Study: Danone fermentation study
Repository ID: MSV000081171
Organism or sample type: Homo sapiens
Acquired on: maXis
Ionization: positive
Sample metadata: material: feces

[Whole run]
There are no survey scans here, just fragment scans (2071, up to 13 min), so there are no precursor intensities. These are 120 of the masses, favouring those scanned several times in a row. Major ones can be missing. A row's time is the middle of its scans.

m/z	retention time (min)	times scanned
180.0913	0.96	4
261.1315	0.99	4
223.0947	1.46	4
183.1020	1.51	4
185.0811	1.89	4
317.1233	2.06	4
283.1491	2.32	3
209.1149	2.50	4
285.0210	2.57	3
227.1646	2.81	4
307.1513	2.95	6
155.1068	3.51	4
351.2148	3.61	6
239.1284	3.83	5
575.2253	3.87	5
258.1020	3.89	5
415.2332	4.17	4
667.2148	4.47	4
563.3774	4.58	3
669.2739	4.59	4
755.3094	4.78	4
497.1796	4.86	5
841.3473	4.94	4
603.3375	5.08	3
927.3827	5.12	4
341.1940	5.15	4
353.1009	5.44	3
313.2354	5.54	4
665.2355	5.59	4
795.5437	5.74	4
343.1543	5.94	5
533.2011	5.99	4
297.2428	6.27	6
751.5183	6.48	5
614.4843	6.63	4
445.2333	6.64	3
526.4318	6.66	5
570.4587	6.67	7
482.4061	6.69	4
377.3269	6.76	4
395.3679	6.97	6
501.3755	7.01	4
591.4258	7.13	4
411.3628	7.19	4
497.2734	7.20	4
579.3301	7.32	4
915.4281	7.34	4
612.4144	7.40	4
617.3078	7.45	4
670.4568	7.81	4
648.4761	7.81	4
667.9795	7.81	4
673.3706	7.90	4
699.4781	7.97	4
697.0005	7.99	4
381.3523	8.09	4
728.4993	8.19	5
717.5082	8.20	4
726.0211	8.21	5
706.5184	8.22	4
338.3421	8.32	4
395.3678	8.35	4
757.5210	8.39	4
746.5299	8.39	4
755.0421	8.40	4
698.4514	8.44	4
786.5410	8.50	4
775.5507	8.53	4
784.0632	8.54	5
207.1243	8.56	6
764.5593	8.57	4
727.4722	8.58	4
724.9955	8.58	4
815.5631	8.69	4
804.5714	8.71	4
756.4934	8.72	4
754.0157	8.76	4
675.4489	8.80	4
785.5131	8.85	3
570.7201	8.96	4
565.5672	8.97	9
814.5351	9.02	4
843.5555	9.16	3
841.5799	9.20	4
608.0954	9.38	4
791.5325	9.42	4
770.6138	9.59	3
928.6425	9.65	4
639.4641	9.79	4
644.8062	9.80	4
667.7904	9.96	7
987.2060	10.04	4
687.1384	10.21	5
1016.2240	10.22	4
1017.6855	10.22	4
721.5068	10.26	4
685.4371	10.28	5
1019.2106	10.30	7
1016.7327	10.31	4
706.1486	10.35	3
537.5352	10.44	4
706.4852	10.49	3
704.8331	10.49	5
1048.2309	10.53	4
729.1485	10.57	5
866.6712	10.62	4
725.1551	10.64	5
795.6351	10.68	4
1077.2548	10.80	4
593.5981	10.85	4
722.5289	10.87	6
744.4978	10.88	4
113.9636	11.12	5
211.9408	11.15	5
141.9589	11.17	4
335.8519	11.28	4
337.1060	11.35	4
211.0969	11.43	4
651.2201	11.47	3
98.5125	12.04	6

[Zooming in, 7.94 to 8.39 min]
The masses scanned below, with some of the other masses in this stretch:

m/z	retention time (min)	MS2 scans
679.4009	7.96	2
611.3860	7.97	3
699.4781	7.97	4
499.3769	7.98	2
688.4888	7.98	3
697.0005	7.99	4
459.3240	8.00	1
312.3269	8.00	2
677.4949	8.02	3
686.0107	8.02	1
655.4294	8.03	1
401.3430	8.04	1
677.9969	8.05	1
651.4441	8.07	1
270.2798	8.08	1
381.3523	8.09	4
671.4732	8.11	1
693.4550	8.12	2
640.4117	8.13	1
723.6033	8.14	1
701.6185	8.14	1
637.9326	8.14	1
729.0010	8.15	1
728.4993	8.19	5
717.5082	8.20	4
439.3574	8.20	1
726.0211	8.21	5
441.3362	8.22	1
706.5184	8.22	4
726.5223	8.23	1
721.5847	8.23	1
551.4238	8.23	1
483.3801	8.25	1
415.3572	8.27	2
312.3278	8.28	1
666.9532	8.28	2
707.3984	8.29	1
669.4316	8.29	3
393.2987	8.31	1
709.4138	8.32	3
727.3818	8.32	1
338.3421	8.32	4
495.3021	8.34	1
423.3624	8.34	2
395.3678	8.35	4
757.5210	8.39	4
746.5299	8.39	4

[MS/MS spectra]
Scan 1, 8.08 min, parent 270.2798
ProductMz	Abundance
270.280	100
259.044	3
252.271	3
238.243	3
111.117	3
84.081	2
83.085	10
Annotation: Assigned ions: 111.117 C8H15+, 83.085 C6H11+. Ion C17H36NO+, likely [M+H]+ of C17H35NO; structure open.

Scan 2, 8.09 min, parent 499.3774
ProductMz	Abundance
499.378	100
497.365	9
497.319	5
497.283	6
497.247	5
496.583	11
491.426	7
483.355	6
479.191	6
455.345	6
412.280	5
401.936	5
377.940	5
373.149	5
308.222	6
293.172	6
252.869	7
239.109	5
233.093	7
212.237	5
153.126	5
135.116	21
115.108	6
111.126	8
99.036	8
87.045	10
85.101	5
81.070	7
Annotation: Peaks explained: 135.116 C10H15+, 87.045 C4H7O2+, 81.070 C6H9+. Ion formula probably C32H51O4+.

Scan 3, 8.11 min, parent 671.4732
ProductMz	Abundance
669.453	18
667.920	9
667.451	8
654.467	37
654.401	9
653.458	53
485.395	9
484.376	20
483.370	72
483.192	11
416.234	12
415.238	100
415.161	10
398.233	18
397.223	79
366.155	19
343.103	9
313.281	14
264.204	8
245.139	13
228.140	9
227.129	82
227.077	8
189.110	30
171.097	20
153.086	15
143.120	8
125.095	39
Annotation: Ion formula C37H67O10+; adduct and structure open. A better scan would help confirm this.

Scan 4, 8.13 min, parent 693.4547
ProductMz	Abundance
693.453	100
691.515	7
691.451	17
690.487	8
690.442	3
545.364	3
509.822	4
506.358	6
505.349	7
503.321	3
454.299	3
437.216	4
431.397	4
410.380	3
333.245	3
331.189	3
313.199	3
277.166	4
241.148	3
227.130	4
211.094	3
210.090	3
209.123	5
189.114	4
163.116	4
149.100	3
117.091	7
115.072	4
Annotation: Ion formula C37H66NaO10+; adduct and structure open. A better scan would help confirm this.

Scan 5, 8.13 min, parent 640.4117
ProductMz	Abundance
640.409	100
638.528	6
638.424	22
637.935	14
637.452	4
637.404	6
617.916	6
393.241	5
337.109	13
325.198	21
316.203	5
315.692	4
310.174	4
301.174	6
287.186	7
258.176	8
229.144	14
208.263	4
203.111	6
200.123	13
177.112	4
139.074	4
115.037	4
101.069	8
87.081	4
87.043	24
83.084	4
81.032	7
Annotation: By mass alone: 87.081 C5H11O+, 87.043 C4H7O2+. Formula: undetermined. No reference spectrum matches.

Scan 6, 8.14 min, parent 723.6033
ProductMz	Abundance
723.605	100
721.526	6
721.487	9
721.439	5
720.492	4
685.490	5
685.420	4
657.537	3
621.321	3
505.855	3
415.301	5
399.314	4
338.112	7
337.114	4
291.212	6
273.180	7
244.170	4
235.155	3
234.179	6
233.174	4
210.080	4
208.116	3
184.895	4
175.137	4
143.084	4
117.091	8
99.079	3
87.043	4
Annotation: Ion formula probably C44H80N2NaO4+. Another ion of the same compound would help confirm this.

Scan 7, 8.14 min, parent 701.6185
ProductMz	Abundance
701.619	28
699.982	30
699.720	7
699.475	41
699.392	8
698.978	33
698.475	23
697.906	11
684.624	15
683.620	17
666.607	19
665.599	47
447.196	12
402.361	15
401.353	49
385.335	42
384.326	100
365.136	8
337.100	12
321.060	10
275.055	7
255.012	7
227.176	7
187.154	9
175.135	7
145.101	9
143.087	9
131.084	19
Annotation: Losses from the precursor: 2 H2O to 665.599. Peaks explained: 665.599 C44H77N2O2+, 401.353 C26H45N2O+, 384.326 C26H42NO+, 145.101 C11H13+. Ion C44H81N2O4+, likely [M+H]+ of C44H80N2O4; structure open.
Candidates for C44H80N2O4 [M+H]+, with the chance of each: CCCCCCC(O)CCCCCCCCCCC(=O)NCc1cccc(CNC(=O)CCCCCCCCCCC(O)CCCCCC)c1: 29% | 1-N,3-N-bis(12-hydroxyoctadecyl)benzene-1,3-dicarboxamide, CCCCCCC(O)CCCCCCCCCCCNC(=O)c1cccc(C(=O)NCCCCCCCCCCCC(O)CCCCCC)c1: 4% | not listed: 67%

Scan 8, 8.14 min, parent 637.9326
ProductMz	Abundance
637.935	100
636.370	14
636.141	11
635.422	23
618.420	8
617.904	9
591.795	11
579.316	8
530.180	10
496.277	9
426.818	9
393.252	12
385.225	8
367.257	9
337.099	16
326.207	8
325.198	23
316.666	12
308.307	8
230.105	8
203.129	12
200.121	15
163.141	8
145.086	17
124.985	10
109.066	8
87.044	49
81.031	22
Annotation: By mass alone: 145.086 C7H13O3+, 87.044 C4H7O2+. Formula: undetermined. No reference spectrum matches.

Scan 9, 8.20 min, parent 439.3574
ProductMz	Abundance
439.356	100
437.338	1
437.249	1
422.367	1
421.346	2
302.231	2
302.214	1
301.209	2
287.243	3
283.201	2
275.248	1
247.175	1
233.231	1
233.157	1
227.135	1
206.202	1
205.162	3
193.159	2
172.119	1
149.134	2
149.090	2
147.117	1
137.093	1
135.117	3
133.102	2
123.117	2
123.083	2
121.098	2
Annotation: Losses from the precursor: H2O to 421.346. Assigned ions: 421.346 C30H45O+, 135.117 C10H15+. Ion formula probably C30H47O2+.

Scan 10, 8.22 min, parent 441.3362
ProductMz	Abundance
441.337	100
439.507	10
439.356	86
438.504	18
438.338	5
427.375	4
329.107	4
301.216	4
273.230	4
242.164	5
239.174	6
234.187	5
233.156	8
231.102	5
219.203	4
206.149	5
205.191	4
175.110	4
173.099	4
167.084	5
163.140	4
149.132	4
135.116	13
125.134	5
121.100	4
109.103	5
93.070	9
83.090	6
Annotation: Fragment formulas: 301.216 C20H29O2+, 231.102 C14H15O3+, 149.132 C11H17+, 135.116 C10H15+, 93.070 C7H9+. Ion formula probably C29H45O3+.

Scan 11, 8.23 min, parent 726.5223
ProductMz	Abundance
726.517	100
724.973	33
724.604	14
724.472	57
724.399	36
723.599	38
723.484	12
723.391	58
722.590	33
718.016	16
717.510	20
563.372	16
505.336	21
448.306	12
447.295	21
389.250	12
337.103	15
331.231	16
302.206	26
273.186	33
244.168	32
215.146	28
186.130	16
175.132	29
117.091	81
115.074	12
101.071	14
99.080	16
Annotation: By mass alone: 117.091 C6H13O2+, 101.071 C4H9N2O+. Formula: undetermined. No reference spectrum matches.

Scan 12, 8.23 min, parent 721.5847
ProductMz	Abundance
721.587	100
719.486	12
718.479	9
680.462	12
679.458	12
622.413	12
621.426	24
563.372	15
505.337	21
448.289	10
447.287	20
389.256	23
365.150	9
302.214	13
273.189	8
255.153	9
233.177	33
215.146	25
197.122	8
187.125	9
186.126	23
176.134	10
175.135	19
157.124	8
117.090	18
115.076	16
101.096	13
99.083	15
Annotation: By mass alone: 115.076 C6H11O2+, 101.096 C6H13O+. Formula: undetermined. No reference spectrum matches.

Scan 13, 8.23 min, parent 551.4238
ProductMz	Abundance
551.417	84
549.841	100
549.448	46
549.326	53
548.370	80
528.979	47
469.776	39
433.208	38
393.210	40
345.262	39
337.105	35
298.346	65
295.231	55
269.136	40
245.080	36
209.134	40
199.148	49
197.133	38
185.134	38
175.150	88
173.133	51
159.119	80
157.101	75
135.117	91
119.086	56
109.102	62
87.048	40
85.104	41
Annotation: Assigned product ions: 157.101 C12H13+, 135.117 C10H15+, 109.102 C8H13+. Ion formula probably C40H55O+.

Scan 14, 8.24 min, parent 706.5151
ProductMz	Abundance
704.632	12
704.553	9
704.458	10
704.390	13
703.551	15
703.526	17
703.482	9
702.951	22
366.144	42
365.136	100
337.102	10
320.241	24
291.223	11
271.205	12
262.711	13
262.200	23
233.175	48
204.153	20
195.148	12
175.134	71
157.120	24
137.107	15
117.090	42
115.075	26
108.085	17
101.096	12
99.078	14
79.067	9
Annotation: By mass alone: 137.107 C8H13N2+. Formula: undetermined. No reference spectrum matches.

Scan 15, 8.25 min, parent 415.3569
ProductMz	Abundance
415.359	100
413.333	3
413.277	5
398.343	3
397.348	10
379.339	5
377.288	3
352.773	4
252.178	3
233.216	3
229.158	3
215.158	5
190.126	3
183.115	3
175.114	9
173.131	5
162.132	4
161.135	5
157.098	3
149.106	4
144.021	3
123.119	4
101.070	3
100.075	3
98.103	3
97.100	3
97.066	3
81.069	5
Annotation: Losses from the precursor: H2O to 397.348. Peaks explained: 397.348 C28H45O+, 173.131 C13H17+. Ion formula probably C28H47O2+.

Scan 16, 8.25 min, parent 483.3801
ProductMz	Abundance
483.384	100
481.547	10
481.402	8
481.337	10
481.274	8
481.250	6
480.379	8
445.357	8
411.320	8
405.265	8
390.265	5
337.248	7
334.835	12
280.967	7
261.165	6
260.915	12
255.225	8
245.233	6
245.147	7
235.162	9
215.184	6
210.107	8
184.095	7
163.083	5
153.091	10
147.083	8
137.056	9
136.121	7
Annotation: Ion formula probably C32H51O3+. A better scan would help confirm this.

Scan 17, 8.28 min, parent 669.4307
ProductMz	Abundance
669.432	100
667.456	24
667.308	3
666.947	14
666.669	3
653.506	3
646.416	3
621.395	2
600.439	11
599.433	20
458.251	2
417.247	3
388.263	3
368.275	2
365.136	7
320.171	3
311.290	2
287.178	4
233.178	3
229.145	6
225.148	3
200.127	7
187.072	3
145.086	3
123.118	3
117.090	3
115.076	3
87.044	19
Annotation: By mass alone: 115.076 C6H11O2+, 87.044 C4H7O2+. Formula: undetermined. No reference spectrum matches.

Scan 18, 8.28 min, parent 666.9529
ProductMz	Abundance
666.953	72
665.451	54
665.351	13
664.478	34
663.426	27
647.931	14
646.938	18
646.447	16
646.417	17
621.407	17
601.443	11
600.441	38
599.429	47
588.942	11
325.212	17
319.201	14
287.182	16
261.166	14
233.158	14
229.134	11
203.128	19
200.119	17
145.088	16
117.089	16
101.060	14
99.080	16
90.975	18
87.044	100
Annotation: By mass alone: 101.060 C5H9O2+, 99.080 C6H11O+, 87.044 C4H7O2+. Formula: undetermined. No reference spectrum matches.

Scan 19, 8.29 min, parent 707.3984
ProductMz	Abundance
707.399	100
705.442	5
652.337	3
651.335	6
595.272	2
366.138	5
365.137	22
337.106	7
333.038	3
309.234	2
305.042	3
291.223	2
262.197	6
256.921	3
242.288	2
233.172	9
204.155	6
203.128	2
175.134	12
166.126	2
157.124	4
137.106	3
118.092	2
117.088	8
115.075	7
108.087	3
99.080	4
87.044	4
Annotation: Losses from the precursor: C4H8 to 651.335. By mass alone: 115.075 C6H11O2+, 87.044 C4H7O2+. Formula: undetermined. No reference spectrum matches.

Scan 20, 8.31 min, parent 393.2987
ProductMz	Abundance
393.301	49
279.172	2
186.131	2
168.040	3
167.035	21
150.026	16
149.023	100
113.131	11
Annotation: Ion C22H42NaO4+, likely [M+Na]+ of C22H42O4; structure open.

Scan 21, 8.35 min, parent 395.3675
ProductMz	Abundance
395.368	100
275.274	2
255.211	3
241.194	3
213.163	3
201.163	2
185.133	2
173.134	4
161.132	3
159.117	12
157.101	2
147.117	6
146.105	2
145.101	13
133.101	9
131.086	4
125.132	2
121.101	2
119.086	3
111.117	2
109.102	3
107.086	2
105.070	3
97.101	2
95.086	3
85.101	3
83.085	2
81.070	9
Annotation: Assigned ions: 159.117 C12H15+, 145.101 C11H13+, 133.101 C10H13+. Ion formula probably C29H47+. Likely class: Steroids and steroid derivatives.
Candidates, with the chance of each: Ikshusterol, CCC(CCC(C)C1CCC2C3C(O)C=C4CC(O)CCC4(C)C3CCC12C)C(C)C as [M+H-2H2O]+: 19% | Stigmast-4-ene-3,6-diol, CCC(CCC(C)C1CCC2C3CC(O)C4=CC(O)CCC4(C)C3CCC12C)C(C)C as [M+H-2H2O]+: 4% | CCC(CCC(C)C1CCC2C3C=CC4=CC=CCC4(C)C3CCC12C)C(C)C as [M+H]+: 4% | not listed: 73%

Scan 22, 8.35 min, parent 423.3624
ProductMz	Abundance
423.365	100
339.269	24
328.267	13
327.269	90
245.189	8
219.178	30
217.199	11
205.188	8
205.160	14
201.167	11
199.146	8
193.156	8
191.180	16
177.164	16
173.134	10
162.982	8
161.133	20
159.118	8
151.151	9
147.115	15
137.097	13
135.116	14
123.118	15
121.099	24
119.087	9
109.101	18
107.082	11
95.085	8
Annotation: By mass alone: 161.133 C12H17+, 137.097 C9H13O+, 135.116 C10H15+, 109.101 C8H13+, 95.085 C7H11+. Formula: undetermined. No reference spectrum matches.

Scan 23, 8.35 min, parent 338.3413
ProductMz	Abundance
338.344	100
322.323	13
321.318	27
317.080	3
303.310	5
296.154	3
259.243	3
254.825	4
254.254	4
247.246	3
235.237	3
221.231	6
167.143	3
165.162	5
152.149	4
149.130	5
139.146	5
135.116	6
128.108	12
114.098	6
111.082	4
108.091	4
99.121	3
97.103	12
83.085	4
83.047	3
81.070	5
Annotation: Assigned ions: 135.116 C10H15+, 83.085 C6H11+, 81.070 C6H9+. Ion formula C22H44NO+; adduct and structure open.

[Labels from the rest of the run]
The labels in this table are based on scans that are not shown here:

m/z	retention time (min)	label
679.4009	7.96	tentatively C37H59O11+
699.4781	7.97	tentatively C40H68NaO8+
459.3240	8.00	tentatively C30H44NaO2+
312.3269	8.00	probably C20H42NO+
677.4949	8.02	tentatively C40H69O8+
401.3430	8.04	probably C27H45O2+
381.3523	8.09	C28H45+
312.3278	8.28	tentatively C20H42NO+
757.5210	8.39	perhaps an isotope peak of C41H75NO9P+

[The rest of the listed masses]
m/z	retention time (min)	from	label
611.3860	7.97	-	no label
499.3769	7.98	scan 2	tentatively C32H51O4+
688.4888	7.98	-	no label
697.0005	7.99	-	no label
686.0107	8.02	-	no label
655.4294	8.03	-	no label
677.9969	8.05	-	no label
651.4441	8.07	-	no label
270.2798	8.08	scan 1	probably C17H35NO [M+H]+
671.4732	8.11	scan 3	probably C37H67O10+
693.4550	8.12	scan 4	probably C37H66NaO10+
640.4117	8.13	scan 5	no label
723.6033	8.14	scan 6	tentatively C44H80N2NaO4+
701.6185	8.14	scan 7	probably C44H80N2O4 [M+H]+
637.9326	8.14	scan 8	no label
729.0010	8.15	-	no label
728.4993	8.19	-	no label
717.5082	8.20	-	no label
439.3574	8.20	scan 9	tentatively C30H47O2+
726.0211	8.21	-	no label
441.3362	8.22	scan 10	tentatively C29H45O3+
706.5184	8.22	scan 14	no label
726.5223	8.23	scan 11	no label
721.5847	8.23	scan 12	no label
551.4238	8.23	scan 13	tentatively C40H55O+
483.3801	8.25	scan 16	tentatively C32H51O3+
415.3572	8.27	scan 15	tentatively C28H47O2+
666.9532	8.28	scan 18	no label
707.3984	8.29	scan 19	no label
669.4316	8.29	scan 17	no label
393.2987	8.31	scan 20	probably C22H42O4 [M+Na]+
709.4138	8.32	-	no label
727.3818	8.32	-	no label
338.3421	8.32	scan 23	probably C22H44NO+
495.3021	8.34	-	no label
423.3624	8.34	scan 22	no label
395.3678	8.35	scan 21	tentatively C29H47+
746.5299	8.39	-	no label